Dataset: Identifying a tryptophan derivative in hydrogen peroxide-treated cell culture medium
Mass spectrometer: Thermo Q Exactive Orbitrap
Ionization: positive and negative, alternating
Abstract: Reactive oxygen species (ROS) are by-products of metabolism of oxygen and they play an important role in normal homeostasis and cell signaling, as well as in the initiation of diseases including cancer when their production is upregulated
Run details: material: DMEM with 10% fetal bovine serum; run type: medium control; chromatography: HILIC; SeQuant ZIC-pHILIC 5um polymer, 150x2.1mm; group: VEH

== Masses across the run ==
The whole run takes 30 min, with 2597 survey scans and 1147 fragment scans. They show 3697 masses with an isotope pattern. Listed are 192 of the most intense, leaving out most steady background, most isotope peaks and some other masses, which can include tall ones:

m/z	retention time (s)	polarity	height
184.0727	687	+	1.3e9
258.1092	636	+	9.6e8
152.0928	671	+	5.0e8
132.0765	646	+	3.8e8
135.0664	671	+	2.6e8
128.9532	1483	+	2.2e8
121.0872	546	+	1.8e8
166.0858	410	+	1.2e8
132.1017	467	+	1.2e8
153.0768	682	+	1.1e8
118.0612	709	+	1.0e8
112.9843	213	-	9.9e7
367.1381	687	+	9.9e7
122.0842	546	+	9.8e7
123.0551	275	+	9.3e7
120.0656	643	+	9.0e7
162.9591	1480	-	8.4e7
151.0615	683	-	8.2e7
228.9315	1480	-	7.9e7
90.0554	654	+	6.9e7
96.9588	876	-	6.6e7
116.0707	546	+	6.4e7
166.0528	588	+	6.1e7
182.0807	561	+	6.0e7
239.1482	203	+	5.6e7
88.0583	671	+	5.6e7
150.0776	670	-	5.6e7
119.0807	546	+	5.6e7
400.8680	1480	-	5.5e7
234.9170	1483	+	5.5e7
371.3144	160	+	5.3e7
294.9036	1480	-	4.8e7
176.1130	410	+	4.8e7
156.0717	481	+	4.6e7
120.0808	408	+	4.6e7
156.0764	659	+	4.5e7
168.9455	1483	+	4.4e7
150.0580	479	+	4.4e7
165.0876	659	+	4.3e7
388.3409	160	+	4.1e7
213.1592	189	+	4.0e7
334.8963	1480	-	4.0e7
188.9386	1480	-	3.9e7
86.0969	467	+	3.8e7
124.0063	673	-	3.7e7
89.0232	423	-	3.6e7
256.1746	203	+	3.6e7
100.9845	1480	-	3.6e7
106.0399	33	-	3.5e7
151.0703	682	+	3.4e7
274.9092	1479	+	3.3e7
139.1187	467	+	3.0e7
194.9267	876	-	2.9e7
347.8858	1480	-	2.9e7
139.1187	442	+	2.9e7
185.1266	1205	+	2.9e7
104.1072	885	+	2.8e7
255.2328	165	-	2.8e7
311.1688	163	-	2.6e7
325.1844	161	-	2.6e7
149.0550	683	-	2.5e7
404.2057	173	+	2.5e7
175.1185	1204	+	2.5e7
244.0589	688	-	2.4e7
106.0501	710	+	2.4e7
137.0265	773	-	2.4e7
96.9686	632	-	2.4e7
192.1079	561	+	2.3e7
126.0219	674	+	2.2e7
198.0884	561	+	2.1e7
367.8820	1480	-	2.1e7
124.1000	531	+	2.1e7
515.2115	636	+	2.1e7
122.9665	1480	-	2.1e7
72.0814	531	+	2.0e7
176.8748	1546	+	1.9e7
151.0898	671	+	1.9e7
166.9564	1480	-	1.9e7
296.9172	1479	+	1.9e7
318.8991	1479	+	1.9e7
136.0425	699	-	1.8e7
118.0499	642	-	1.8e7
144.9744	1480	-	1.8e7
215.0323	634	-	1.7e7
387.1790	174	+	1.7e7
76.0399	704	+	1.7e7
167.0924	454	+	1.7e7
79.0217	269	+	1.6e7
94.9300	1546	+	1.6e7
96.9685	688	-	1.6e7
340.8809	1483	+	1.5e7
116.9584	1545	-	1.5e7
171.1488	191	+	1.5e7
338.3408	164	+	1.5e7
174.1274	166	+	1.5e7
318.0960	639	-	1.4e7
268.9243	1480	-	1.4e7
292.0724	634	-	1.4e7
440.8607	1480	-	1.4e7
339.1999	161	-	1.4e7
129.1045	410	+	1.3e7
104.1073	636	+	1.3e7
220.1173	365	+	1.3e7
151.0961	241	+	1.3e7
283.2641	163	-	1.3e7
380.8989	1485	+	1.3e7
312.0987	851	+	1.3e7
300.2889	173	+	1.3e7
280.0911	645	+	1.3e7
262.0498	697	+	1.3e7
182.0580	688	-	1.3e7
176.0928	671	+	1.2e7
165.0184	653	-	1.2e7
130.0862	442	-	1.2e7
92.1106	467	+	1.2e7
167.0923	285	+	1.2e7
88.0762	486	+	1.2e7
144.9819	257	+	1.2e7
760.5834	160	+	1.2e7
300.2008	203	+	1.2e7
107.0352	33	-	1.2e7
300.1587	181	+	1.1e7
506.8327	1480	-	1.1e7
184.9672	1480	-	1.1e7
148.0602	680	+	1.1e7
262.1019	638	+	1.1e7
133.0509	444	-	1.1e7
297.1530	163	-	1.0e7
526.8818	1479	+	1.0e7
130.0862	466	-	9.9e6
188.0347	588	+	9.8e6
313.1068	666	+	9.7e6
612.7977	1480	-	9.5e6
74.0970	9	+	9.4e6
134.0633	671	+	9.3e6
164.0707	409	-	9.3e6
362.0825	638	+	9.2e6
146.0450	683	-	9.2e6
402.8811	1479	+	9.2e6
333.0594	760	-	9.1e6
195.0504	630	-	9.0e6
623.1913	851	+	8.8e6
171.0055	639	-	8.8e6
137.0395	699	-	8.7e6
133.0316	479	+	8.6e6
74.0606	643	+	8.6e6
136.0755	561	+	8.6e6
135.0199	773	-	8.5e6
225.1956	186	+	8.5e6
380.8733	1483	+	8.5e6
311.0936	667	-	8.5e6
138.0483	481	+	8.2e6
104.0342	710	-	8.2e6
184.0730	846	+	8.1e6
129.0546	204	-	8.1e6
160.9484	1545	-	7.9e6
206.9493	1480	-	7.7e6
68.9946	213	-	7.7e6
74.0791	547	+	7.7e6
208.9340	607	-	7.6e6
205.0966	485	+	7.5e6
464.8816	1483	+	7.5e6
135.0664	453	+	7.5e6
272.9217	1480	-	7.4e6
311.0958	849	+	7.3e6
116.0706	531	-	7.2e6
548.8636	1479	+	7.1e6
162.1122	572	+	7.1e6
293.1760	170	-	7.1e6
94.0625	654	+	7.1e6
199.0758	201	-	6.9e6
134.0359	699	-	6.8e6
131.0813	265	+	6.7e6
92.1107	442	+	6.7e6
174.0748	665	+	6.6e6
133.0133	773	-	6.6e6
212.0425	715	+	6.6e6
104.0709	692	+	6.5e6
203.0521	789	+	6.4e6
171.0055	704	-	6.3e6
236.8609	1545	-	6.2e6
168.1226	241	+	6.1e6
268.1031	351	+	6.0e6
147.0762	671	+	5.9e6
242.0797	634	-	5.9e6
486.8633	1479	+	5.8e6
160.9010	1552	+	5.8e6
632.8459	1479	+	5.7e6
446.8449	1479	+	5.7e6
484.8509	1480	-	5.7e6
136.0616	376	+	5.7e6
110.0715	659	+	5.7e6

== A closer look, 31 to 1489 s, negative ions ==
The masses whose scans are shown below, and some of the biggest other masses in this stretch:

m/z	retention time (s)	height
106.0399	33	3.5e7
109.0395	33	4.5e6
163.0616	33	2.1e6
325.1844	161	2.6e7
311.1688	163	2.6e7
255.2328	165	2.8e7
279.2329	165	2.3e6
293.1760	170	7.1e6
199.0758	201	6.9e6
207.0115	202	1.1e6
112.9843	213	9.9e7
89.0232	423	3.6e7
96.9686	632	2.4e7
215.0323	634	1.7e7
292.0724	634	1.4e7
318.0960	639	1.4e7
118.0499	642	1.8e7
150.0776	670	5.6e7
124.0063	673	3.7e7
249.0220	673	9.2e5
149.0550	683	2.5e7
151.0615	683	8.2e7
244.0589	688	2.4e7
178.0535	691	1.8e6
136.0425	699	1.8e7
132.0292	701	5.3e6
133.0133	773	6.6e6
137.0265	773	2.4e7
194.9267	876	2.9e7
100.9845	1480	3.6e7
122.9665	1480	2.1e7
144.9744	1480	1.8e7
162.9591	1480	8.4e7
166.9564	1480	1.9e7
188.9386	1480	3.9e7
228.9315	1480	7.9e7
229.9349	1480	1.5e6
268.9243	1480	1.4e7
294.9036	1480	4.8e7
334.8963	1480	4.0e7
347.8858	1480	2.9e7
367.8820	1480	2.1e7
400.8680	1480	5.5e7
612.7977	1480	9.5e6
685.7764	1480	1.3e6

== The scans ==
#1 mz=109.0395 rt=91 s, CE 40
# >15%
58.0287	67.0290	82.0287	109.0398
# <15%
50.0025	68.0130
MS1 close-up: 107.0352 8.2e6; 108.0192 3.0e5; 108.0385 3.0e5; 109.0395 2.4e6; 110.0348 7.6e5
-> Precursor loses HCN to 82.0287, C2H2O to 67.0290.

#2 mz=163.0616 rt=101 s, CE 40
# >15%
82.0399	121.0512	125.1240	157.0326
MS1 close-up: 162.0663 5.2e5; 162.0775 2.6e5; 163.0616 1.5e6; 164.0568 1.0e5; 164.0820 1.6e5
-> Precursor loses C2H2O to 121.0512. The ion is C7H7N4O-. This scan alone may not settle the call.

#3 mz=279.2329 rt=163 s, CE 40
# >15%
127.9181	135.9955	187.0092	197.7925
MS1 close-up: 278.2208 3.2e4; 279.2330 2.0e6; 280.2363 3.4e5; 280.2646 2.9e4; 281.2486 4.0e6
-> Best ion formula, uncertain: C18H31O2-. Some main peaks are unassigned, so the spectrum may be mixed.

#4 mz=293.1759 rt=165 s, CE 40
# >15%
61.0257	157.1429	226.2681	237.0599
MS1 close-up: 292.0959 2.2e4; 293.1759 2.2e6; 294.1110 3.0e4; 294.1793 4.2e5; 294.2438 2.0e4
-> Best ion formula, uncertain: C17H25O4-. Some main peaks are unassigned, so the spectrum may be mixed.

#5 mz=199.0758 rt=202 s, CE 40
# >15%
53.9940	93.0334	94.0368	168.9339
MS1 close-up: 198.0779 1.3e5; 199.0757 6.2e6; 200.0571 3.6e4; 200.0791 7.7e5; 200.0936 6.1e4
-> Best ion formula, uncertain: C13H11O2-. Some main peaks are unassigned, so the spectrum may be mixed.

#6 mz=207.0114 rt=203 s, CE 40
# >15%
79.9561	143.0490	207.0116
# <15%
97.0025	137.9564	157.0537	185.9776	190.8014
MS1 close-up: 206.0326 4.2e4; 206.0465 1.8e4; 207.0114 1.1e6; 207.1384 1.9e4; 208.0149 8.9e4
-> [M-H]- of C10H8O3S; best candidate, uncertain: 2-Naphthalenesulfonic acid, O=S(=O)(O)c1ccc2ccccc2c1.

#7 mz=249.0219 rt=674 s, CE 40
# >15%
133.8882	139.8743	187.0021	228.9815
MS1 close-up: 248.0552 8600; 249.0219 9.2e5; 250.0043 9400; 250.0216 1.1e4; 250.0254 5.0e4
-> Reads as inorganic or metal-containing ion.

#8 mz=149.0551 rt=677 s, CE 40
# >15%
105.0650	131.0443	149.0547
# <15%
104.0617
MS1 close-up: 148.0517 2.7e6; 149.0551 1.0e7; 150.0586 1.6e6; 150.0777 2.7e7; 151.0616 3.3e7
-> Precursor loses H2O to 131.0443, CO2 to 105.0650. Best ion formula, uncertain: C6H11O2S-. What was isolated is the M+2 isotope of that ion.

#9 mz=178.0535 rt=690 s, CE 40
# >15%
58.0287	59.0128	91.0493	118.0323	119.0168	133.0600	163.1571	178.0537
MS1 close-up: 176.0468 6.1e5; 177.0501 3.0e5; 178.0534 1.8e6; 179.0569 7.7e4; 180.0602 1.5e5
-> Precursor loses C2H4O2 to 118.0323.

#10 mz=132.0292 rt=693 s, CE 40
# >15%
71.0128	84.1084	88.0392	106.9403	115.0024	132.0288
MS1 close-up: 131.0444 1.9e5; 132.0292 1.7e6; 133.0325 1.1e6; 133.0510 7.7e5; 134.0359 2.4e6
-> Precursor loses NH3 to 115.0024, CO2 to 88.0392.

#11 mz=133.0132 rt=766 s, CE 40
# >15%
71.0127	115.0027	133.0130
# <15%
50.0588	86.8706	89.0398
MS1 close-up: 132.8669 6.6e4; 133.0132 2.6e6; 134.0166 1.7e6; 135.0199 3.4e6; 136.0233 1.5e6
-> Precursor loses H2O to 115.0027.

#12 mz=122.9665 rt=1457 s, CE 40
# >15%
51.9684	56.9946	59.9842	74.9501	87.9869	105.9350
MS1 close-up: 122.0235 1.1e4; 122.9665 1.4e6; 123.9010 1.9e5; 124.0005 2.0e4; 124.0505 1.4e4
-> Reads as inorganic or metal-containing ion.

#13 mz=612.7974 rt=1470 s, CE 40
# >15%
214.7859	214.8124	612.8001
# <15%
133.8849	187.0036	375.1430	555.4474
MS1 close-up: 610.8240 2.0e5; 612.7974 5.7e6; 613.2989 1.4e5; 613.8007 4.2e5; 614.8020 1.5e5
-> Reads as inorganic or metal-containing ion.

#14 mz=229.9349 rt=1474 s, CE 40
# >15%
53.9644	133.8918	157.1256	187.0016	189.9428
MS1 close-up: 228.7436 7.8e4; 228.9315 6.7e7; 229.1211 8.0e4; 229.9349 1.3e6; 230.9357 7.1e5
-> Reads as inorganic or metal-containing ion.

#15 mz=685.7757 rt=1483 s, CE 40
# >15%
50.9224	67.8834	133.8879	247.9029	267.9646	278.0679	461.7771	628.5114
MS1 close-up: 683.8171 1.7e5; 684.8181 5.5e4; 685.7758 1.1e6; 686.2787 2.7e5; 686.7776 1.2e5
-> Reads as inorganic or metal-containing ion.

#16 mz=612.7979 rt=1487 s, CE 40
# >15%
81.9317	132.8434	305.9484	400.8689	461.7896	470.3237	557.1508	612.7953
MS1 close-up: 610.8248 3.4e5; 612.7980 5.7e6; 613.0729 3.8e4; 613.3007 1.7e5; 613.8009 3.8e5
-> Reads as inorganic or metal-containing ion.

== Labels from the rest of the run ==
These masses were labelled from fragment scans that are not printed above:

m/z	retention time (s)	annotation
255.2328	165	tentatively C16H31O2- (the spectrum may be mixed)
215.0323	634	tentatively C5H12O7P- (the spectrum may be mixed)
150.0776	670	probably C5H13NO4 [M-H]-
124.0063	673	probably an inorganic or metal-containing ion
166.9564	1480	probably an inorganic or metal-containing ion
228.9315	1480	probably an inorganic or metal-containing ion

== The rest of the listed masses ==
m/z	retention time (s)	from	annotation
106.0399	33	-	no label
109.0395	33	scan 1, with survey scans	probably an isotope peak of 106.0399
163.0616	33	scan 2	probably C7H7N4O-
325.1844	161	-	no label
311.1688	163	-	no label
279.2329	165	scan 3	tentatively C18H31O2- (the spectrum may be mixed)
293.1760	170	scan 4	tentatively C17H25O4- (the spectrum may be mixed)
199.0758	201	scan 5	tentatively C13H11O2- (the spectrum may be mixed)
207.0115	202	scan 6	tentatively 2-Naphthalenesulfonic acid, C10H8O3S [M-H]-, usually a lab contaminant
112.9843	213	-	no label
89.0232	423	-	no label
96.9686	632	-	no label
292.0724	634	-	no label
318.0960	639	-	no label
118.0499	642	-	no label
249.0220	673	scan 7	probably an inorganic or metal-containing ion
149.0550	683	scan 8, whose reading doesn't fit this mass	no label
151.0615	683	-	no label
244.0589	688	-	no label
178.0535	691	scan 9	no label
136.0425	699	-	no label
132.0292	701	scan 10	no label
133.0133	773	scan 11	no label
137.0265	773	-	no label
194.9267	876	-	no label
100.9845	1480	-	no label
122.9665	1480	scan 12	probably an inorganic or metal-containing ion
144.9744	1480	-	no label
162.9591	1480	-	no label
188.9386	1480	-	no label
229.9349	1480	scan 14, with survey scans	probably an isotope peak of 228.9315
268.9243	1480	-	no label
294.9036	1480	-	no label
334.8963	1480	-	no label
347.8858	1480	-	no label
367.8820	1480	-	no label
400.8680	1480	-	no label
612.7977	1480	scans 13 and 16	probably an inorganic or metal-containing ion
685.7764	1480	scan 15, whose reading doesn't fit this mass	no label